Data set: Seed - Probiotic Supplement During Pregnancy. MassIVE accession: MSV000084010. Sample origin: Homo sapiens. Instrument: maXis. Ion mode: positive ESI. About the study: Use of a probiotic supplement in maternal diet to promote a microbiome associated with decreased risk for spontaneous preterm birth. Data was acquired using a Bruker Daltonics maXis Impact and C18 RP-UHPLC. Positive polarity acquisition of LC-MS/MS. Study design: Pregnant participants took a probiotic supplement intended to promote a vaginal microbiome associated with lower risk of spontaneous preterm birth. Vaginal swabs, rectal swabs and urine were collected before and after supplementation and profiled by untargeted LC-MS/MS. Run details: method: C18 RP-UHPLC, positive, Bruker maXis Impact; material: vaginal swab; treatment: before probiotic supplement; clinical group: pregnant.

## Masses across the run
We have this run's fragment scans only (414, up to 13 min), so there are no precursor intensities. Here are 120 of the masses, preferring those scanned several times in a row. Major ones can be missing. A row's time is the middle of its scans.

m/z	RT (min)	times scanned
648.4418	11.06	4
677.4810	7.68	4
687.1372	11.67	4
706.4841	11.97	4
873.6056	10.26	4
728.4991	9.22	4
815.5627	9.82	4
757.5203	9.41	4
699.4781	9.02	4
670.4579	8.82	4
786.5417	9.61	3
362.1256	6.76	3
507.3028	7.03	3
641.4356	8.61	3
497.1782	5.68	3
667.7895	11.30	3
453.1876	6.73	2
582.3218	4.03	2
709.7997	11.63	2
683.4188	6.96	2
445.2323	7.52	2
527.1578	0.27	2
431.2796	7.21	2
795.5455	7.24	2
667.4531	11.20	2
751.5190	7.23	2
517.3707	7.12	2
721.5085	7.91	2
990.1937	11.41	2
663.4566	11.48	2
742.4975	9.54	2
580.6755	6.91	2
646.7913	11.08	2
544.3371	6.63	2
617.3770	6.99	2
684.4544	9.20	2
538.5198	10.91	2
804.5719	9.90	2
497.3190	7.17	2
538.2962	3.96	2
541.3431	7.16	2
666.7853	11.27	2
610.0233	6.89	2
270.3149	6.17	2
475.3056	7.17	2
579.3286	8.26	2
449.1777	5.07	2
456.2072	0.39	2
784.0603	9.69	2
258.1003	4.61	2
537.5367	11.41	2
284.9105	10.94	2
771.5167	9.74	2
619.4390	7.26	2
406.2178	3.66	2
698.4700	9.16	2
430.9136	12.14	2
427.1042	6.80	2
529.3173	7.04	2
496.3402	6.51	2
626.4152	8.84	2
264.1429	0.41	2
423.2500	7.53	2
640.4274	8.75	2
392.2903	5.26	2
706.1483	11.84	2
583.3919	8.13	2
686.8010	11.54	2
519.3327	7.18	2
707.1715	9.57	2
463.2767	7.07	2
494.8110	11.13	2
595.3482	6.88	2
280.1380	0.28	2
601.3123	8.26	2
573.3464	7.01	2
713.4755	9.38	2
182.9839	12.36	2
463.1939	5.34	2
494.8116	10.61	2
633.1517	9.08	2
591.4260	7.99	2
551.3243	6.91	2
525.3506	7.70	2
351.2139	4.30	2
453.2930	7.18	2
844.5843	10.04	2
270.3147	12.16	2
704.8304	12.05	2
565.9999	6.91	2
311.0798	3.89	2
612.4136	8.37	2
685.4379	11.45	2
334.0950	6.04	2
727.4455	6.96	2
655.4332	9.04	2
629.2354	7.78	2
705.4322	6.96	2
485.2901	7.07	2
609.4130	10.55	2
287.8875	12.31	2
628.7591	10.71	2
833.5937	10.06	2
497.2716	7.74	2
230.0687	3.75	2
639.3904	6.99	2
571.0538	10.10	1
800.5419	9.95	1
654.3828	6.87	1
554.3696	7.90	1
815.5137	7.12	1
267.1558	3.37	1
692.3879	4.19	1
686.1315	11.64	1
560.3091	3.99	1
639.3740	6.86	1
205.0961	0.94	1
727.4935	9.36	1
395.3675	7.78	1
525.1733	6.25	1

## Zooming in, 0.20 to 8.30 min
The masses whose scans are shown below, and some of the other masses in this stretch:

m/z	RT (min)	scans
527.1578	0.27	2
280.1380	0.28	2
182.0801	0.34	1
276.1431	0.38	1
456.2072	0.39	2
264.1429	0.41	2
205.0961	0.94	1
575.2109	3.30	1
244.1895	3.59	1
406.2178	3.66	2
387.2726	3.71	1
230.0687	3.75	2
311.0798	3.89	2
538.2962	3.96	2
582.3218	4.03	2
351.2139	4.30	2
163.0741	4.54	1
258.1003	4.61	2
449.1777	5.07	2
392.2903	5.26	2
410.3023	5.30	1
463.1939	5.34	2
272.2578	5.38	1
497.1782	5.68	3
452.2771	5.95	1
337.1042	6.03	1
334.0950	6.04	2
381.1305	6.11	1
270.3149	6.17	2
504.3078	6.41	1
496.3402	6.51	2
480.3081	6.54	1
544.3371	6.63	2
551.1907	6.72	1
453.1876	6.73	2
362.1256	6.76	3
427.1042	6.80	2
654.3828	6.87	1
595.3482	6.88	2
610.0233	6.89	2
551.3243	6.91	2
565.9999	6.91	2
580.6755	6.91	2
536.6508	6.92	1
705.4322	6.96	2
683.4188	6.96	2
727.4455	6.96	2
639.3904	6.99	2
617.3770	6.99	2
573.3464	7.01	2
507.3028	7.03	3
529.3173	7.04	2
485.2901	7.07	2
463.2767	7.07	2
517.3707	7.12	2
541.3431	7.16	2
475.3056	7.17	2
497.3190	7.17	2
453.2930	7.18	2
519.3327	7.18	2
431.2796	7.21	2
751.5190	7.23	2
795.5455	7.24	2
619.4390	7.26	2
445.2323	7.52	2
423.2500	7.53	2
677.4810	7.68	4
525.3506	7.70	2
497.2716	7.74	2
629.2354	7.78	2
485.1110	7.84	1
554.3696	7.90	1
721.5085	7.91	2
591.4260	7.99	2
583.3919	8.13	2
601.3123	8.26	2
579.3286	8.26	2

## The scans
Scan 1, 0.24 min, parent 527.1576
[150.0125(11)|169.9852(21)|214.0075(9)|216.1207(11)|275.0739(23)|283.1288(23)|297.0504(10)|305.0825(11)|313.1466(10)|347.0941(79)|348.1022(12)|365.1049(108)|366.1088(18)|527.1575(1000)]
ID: C18H32NaO16+; most likely C18H32O16 as [M+Na]+. No structure assigned. Class: Organooxygen compounds.
Ranked candidates for C18H32O16 [M+Na]+:
Melezitose, OCC1OC(OC2C(O)C(CO)OC2(CO)OC2OC(CO)C(O)C(O)C2O)C(O)C(O)C1O (0.11)
OCC(O)C1OC(OCC2OC(O)C(OC3OC(CO)C(O)C(O)C3O)C(O)C2O)C(O)C1O (0.04)
not listed (0.85)
Fragment ions:
m/z 305.0825 C10H18NaO9+
m/z 313.1466 C12H25O9+
m/z 347.0941 C12H20NaO10+
m/z 365.1049 C12H22NaO11+
m/z 527.1575 precursor

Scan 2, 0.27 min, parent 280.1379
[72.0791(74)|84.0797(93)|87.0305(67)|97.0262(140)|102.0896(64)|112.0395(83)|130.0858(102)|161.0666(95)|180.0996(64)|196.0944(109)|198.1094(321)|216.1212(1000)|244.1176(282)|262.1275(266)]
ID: C11H22NO7+; most likely C11H21NO7 as [M+H]+. No structure assigned. Class: Carboxylic acids and derivatives.
Ranked candidates for C11H21NO7 [M+H]+:
CC(C)C(NCC(=O)C(O)C(O)C(O)CO)C(=O)O (0.22)
N-(1-Deoxy-1-fructosyl)valine, CC(C)C(NCC1(O)OC(CO)C(O)C1O)C(=O)O (0.20)
N-(1-deoxy-fructopyranos-1-yl)-valine betaine, CC(C)C(NCC1(O)OCC(O)C(O)C1O)C(=O)O (0.19)
CC(C)C(NC(C=O)C(O)C(O)C(O)CO)C(=O)O (0.08)
not listed (0.31)
Fragment ions:
m/z 72.0791 C4H10N+
m/z 84.0797 C5H10N+
m/z 112.0395 C5H6NO2+
m/z 130.0858 C6H12NO2+
m/z 216.1212 C10H18NO4+
m/z 244.1176 C11H18NO5+
m/z 262.1275 C11H20NO6+

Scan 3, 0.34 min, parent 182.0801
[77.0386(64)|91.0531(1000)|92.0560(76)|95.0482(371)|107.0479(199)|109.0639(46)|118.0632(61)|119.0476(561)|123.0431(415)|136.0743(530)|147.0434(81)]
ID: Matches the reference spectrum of Tyrosine. Formula C9H11NO3, ion [M+H]+, structure NC(Cc1ccc(O)cc1)C(=O)O. Compound class: Organic acids and derivatives > Carboxylic acids and derivatives.
Fragment ions:
m/z 77.0386 C6H5+ phenyl
m/z 91.0531 C7H7+ benzyl/tropylium
m/z 95.0482 C6H7O+ (*c1ccc(O)cc1)
m/z 107.0479 C7H7O+ hydroxybenzyl
m/z 109.0639 C7H9O+ (*Cc1ccc(O)cc1)
m/z 119.0476 C8H7O+
m/z 123.0431 C7H7O2+
m/z 136.0743 C8H10NO+ tyrosine immonium
m/z 147.0434 C9H7O2+

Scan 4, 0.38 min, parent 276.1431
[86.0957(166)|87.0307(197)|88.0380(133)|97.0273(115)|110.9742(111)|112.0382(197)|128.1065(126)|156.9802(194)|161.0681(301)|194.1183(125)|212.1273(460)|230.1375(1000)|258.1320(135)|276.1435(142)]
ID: Composition C12H22NO6+; not identified further. Class: Carboxylic acids and derivatives.
Ranked candidates for C12H23NO7 [M+H-H2O]+:
CC(C)CC(NCC(=O)C(O)C(O)C(O)CO)C(=O)O (0.18)
CC(C)CC(NC(C=O)C(O)C(O)C(O)CO)C(=O)O (0.16)
not listed (0.66)
Fragment ions:
m/z 86.0957 C5H12N+
m/z 88.0380 C3H6NO2+
m/z 97.0273 C5H5O2+
m/z 112.0382 C5H6NO2+
m/z 128.1065 C7H14NO+
m/z 194.1183 C11H16NO2+
m/z 212.1273 C11H18NO3+
m/z 230.1375 C11H20NO4+
m/z 258.1320 C12H20NO5+
m/z 276.1435 precursor

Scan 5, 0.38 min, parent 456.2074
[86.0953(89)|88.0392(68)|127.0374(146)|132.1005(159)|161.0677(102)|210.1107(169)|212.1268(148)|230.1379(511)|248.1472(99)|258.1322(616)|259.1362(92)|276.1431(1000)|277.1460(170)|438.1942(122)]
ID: C18H34NO12+; most likely C18H33NO12 as [M+H]+. No structure assigned.
Ranked candidates for C18H33NO12 [M+H]+:
CC(C)CC(NCC1(O)OCC(O)C(OC2OC(CO)C(O)C(O)C2O)C1O)C(=O)O (0.23)
CC(C)CC(NCC1(O)OC(CO)C(OC2OC(CO)C(O)C(O)C2O)C1O)C(=O)O (0.13)
not listed (0.64)
Fragment ions:
m/z 86.0953 C5H12N+
m/z 88.0392 C3H6NO2+
m/z 127.0374 C6H7O3+
m/z 132.1005 C6H14NO2+
m/z 212.1268 C11H18NO3+
m/z 230.1379 C11H20NO4+
m/z 248.1472 C11H22NO5+
m/z 258.1322 C12H20NO5+
m/z 276.1431 C12H22NO6+
m/z 438.1942 C18H32NO11+

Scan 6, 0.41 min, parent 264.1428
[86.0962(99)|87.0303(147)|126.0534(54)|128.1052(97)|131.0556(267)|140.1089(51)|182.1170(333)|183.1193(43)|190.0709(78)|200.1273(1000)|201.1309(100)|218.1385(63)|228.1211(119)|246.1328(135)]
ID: C11H22NO6+; most likely C11H21NO6 as [M+H]+. No structure assigned. Class: Carboxylic acids and derivatives.
Ranked candidates for C11H21NO6 [M+H]+:
CC(C)CC(NCC(=O)C(O)C(O)CO)C(=O)O (0.19)
CC(C)CC(NCC1(O)OCC(O)C1O)C(=O)O (in silico) (0.16)
not listed (0.65)
Fragment ions:
m/z 86.0962 C5H12N+
m/z 126.0534 C6H8NO2+
m/z 140.1089 C8H14NO+
m/z 182.1170 C10H16NO2+
m/z 190.0709 C7H12NO5+
m/z 200.1273 C10H18NO3+
m/z 218.1385 C10H20NO4+
m/z 228.1211 C11H18NO4+
m/z 246.1328 C11H20NO5+

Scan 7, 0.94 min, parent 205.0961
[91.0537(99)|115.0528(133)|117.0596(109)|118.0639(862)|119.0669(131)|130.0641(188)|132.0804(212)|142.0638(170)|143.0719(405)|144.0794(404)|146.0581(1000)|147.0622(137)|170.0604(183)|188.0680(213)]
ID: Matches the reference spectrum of Tryptophan. Formula C11H12N2O2, ion [M+H]+, structure NC(Cc1c[nH]c2ccccc12)C(=O)O. No standard was run, so an isomer is possible. Compound class: Organoheterocyclic compounds > Indoles and derivatives.
Fragment ions:
m/z 91.0537 C7H7+
m/z 115.0528 C9H7+
m/z 118.0639 C8H8N+ (*c1c[nH]c2ccccc12)
m/z 130.0641 C9H8N+ indolylmethyl (quinolinium)
m/z 132.0804 C9H10N+ (*Cc1c[nH]c2ccccc12)
m/z 142.0638 C10H8N+
m/z 144.0794 C10H10N+
m/z 170.0604 C11H8NO+

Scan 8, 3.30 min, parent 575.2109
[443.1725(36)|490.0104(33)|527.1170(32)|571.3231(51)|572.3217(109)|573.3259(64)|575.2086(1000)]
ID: Ion formula probably C27H36NaO12+. This scan alone may not settle the call.

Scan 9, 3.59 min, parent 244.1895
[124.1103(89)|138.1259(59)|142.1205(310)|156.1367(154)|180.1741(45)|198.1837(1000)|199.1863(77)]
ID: C13H26NO3+; most likely C13H25NO3 as [M+H]+. No structure assigned. Class: Carboxylic acids and derivatives. This scan alone may not settle the call.
Fragment ions:
m/z 156.1367 C9H18NO+
m/z 180.1741 C12H22N+
m/z 198.1837 C12H24NO+

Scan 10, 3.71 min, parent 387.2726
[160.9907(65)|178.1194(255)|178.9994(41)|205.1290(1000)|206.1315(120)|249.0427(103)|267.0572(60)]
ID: Composition C20H36N4NaO2+; not identified further.
Fragment ions:
m/z 178.1194 C9H17NNaO+
m/z 205.1290 C10H18N2NaO+

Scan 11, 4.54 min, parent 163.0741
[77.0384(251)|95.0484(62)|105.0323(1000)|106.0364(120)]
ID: Ion formula probably C10H11O2+. This scan alone may not settle the call.
Ranked candidates:
Allyl benzoate, C=CCOC(=O)c1ccccc1 as [M+H]+ (0.20)
Benzoylacetone, CC(=O)CC(=O)c1ccccc1 as [M+H]+ (0.06)
3-hydroxypropyl benzoate, O=C(OCCCO)c1ccccc1 as [M+H-H2O]+ (0.03)
not listed (0.71)
Fragment ions:
m/z 77.0384 C6H5+
m/z 95.0484 C6H7O+
m/z 105.0323 C7H5O+

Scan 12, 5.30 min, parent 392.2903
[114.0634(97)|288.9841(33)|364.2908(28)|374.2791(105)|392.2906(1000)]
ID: Ion formula probably C22H38N3O3+. This scan alone may not settle the call.

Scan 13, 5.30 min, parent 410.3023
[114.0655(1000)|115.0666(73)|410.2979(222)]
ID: Ion formula probably C22H40N3O4+. This ion alone may not settle the call.
Fragment ions:
m/z 114.0655 C4H8N3O+
m/z 410.2979 precursor

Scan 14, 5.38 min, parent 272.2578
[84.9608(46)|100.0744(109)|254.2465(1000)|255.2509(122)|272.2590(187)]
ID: C16H34NO2+; most likely C16H33NO2 as [M+H]+. No structure assigned.
Ranked candidates for C16H33NO2 [M+H]+:
CCCCCCCCCCCCN1CCOC(O)C1 (in silico) (0.11)
not listed (0.89)
Fragment ions:
m/z 100.0744 C5H10NO+
m/z 254.2465 C16H32NO+
m/z 272.2590 precursor

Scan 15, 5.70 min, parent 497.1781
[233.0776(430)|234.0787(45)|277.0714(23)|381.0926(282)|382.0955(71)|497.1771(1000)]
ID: C25H30NaO9+; most likely C25H30O9 as [M+Na]+. No structure assigned. Class: Benzene and substituted derivatives.
Fragment ions:
m/z 233.0776 C11H14NaO4+
m/z 381.0926 C19H18NaO7+
m/z 497.1771 precursor

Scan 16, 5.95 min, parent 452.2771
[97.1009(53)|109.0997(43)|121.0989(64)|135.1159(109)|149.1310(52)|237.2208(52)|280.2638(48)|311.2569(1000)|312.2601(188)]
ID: lysophosphatidylethanolamine; LPE 16:1; C21H42NO7P; [M+H]+.
Fragment ions:
m/z 97.1009 C7H13+
m/z 109.0997 C8H13+
m/z 135.1159 C10H15+
m/z 149.1310 C11H17+
m/z 237.2208 C16H29O+
m/z 280.2638 C18H34NO+
m/z 311.2569 C19H35O3+

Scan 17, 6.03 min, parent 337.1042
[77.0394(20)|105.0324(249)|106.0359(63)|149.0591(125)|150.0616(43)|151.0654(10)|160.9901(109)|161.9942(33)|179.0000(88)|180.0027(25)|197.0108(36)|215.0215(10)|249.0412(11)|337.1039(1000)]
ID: Likely Diethylene glycol dibenzoate, O=C(OCCOCCOC(=O)c1ccccc1)c1ccccc1 (C18H18O5, [M+Na]+).

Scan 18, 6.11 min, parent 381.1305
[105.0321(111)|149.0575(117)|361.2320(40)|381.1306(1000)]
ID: Likely Triethylene glycol dibenzoate, O=C(OCCOCCOCCOC(=O)c1ccccc1)c1ccccc1 (C20H22O6, [M+Na]+).
Ranked candidates for C20H22O6 [M+Na]+:
Triethylene glycol dibenzoate, O=C(OCCOCCOCCOC(=O)c1ccccc1)c1ccccc1 (0.77)
2-[2-[2-(2-benzoyloxyethoxy)ethoxy]ethyl]benzoic acid, O=C(OCCOCCOCCc1ccccc1C(=O)O)c1ccccc1 (0.05)
not listed (0.18)
Fragment ions:
m/z 149.0575 C7H10NaO2+
m/z 381.1306 precursor

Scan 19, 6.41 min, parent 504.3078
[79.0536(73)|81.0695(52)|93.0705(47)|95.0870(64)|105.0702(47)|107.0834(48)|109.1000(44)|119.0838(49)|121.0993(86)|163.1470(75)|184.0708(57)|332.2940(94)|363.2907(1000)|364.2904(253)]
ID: Composition C25H47NO7P+; not identified further. Class: Glycerophospholipids.
Fragment ions:
m/z 79.0536 C6H7+
m/z 81.0695 C6H9+
m/z 93.0705 C7H9+
m/z 95.0870 C7H11+
m/z 105.0702 C8H9+
m/z 109.1000 C8H13+
m/z 163.1470 C12H19+
m/z 332.2940 C22H38NO+
m/z 363.2907 C23H39O3+

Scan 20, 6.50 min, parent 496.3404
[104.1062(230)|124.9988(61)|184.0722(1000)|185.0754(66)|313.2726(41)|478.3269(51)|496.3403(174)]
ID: Level 3: LPC 16:0 | C24H50NO7P | [M+H]+. The spectrum gives chain length, not branching or attachment site.
Fragment ions:
m/z 104.1062 C5H14NO+
m/z 124.9988 C2H6O4P+
m/z 184.0722 C5H15NO4P+
m/z 313.2726 C19H37O3+
m/z 478.3269 C24H49NO6P+
m/z 496.3403 precursor

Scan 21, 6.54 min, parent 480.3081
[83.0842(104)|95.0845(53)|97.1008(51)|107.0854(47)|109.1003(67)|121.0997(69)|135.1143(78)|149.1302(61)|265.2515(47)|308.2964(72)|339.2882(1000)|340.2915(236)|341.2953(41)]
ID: Fragments are those of a lysophosphatidylethanolamine. Mass fits LPE 18:1, C23H46NO7P, as [M+H]+.
Fragment ions:
m/z 83.0842 C6H11+
m/z 95.0845 C7H11+
m/z 97.1008 C7H13+
m/z 107.0854 C8H11+
m/z 109.1003 C8H13+
m/z 121.0997 C9H13+
m/z 265.2515 C18H33O+
m/z 308.2964 C20H38NO+
m/z 339.2882 C21H39O3+

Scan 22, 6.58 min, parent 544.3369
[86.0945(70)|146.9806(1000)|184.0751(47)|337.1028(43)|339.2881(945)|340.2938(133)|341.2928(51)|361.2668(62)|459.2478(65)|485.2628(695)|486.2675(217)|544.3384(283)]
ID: C26H52NNaO7P+; most likely C26H52NO7P as [M+Na]+. No structure assigned. Class: Glycerophospholipids.
Fragment ions:
m/z 146.9806 C2H5NaO4P+
m/z 459.2478 C21H41NaO7P+
m/z 485.2628 C23H43NaO7P+
m/z 544.3384 precursor

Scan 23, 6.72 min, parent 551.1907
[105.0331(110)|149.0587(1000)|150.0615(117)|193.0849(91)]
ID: C30H31O10+; most likely C30H30O10 as [M+H]+. No structure assigned. Class: Benzene and substituted derivatives.
Ranked candidates for C30H30O10 [M+H]+:
O=C(OCCOCCOC(=O)c1ccccc1C(=O)OCCOCCOC(=O)c1ccccc1)c1ccccc1 (in silico) (0.22)
not listed (0.78)
Fragment ions:
m/z 105.0331 C7H5O+
m/z 149.0587 C9H9O2+
m/z 193.0849 C11H13O3+

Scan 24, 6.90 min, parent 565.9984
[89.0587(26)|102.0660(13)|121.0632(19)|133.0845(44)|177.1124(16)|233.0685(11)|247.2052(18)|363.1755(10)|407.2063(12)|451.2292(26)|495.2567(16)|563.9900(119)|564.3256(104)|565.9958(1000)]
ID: Fragments with one fitting formula: 89.0587 C4H9O2+.

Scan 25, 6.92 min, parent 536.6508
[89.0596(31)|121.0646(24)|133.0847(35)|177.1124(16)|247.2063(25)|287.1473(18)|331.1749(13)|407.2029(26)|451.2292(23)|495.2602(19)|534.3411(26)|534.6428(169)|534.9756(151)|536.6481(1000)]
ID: Fragments with one fitting formula: 89.0596 C4H9O2+.

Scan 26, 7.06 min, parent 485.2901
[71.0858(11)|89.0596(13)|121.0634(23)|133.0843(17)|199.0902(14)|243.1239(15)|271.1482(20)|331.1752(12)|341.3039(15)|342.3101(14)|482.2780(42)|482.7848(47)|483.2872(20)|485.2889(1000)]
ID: Fragments with one fitting formula: 89.0596 C4H9O2+, 71.0858 C5H11+.

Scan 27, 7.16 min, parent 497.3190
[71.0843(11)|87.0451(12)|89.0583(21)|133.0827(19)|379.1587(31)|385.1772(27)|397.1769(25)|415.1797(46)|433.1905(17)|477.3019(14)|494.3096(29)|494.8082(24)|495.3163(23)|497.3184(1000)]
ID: Fragments with one fitting formula: 89.0583 C4H9O2+, 87.0451 C4H7O2+, 71.0843 C5H11+.

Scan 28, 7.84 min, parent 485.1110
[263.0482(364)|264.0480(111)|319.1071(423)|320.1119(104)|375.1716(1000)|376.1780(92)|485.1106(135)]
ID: Ion formula probably C23H21F3N2NaO3S+. This ion alone may not settle the call.

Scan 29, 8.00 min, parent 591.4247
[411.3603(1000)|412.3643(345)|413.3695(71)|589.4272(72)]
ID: C35H59O7+; most likely C35H58O7 as [M+H]+. No structure assigned.
Ranked candidates for C35H58O7 [M+H]+:
CCC(CCC(C)C1CCC2C3C(=O)C=C4CC(OC5OC(CO)C(O)C(O)C5O)CCC4(C)C3CCC12C)C(C)C (0.47)
not listed (0.53)
Fragment ions:
m/z 411.3603 C29H47O+

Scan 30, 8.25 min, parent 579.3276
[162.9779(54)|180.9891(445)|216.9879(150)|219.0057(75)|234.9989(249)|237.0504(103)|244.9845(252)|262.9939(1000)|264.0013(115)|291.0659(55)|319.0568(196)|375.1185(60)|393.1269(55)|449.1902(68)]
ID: C28H52O10P+; most likely C28H51O10P as [M+H]+. No structure assigned.
Ranked candidates for C28H51O10P [M+H]+:
CCCCOC(=O)CC(C(=O)OCCCC)P(=O)(OCCCC)C(CC(=O)OCCCC)C(=O)OCCCC (in silico) (0.18)
not listed (0.82)
Fragment ions:
m/z 162.9779 C4H4O5P+
m/z 180.9891 C4H6O6P+
m/z 216.9879 C7H6O6P+
m/z 234.9989 C7H8O7P+
m/z 237.0504 C8H14O6P+
m/z 244.9845 C8H6O7P+
m/z 262.9939 C8H8O8P+
m/z 393.1269 C16H26O9P+
m/z 449.1902 C20H34O9P+

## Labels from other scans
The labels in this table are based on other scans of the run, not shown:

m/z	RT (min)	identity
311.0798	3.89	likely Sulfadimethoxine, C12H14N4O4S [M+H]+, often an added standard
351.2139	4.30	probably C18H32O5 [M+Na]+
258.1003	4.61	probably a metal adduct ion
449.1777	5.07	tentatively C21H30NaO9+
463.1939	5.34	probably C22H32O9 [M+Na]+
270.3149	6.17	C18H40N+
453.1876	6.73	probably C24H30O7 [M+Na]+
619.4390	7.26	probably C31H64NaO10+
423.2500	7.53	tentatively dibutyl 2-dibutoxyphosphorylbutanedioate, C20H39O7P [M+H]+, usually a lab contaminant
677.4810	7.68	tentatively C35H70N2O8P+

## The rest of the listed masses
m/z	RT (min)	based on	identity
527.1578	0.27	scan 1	probably C18H32O16 [M+Na]+
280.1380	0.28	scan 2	probably C11H21NO7 [M+H]+
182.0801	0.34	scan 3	putatively Tyrosine, C9H11NO3 [M+H]+
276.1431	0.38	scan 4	C12H22NO6+
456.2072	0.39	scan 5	probably C18H33NO12 [M+H]+
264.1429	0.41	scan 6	probably C11H21NO6 [M+H]+
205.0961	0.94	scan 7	putatively Tryptophan, C11H12N2O2 [M+H]+
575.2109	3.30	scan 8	tentatively C27H36NaO12+
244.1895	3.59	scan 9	probably C13H25NO3 [M+H]+
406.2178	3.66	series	probably a PEG-type polymer or detergent, in a series with steps of C2H4O
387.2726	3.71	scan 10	C20H36N4NaO2+
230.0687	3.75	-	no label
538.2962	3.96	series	probably a PEG-type polymer or detergent, in a series with steps of C2H4O
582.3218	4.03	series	probably a PEG-type polymer or detergent, in a series with steps of C2H4O
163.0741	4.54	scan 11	tentatively C10H11O2+
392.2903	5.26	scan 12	tentatively C22H38N3O3+
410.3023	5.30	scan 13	tentatively C22H40N3O4+
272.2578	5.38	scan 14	probably C16H33NO2 [M+H]+
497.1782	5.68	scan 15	probably C25H30O9 [M+Na]+
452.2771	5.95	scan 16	LPE 16:1, C21H42NO7P [M+H]+
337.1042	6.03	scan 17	likely Diethylene glycol dibenzoate, C18H18O5 [M+Na]+, usually a lab contaminant
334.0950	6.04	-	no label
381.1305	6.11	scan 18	likely Triethylene glycol dibenzoate, C20H22O6 [M+Na]+, usually a lab contaminant
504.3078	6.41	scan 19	C25H47NO7P+
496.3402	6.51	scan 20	LPC 16:0, C24H50NO7P [M+H]+
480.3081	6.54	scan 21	LPE 18:1, C23H46NO7P [M+H]+
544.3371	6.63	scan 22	probably C26H52NO7P [M+Na]+
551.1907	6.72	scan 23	probably C30H30O10 [M+H]+
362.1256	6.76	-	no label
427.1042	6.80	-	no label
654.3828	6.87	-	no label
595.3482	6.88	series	probably a PEG-type polymer or detergent, in a series with steps of C2H4O
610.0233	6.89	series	probably a PEG-type polymer or detergent, in a series with steps of C2H4O
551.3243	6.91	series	probably a PEG-type polymer or detergent, in a series with steps of C2H4O
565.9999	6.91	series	probably a PEG-type polymer or detergent, in a series with steps of C2H4O
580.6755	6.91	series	probably a PEG-type polymer or detergent, in a series with steps of C2H4O
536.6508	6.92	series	probably a PEG-type polymer or detergent, in a series with steps of C2H4O
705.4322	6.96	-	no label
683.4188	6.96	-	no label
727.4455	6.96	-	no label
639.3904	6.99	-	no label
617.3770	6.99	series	probably a PEG-type polymer or detergent, in a series with steps of C2H4O
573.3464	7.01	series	probably a PEG-type polymer or detergent, in a series with steps of C2H4O
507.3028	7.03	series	probably a PEG-type polymer or detergent, in a series with steps of C2H4O
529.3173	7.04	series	probably a PEG-type polymer or detergent, in a series with steps of C2H4O
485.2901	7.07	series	probably a PEG-type polymer or detergent, in a series with steps of C2H4O
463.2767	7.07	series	probably a PEG-type polymer or detergent, in a series with steps of C2H4O
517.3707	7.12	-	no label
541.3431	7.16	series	probably a PEG-type polymer or detergent, in a series with steps of C2H4O
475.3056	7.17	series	probably a PEG-type polymer or detergent, in a series with steps of C2H4O
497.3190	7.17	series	probably a PEG-type polymer or detergent, in a series with steps of C2H4O
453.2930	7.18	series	probably a PEG-type polymer or detergent, in a series with steps of C2H4O
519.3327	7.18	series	probably a PEG-type polymer or detergent, in a series with steps of C2H4O
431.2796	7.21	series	probably a PEG-type polymer or detergent, in a series with steps of C2H4O
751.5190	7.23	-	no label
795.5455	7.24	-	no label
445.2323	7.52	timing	probably [M+Na]+ of the molecule that gives 423.2500 (tentatively dibutyl 2-dibutoxyphosphorylbutanedioate), usually a lab contaminant
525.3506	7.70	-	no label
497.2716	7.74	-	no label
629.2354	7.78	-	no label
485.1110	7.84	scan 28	tentatively C23H21F3N2NaO3S+
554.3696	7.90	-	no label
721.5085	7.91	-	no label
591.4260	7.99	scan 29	probably C35H58O7 [M+H]+
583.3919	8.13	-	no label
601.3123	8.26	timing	probably [M+Na]+ of the molecule that gives 579.3286 (C28H51O10P)
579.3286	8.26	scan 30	probably C28H51O10P [M+H]+

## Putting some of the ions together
- At 7.53 min, 2 masses probably come from one molecule, tentatively dibutyl 2-dibutoxyphosphorylbutanedioate (C20H39O7P), usually a lab contaminant: 423.2500 [M+H]+ and 445.2323 [M+Na]+.
- At 8.26 min, 2 masses probably come from one molecule, C28H51O10P: 579.3286 [M+H]+ and 601.3123 [M+Na]+.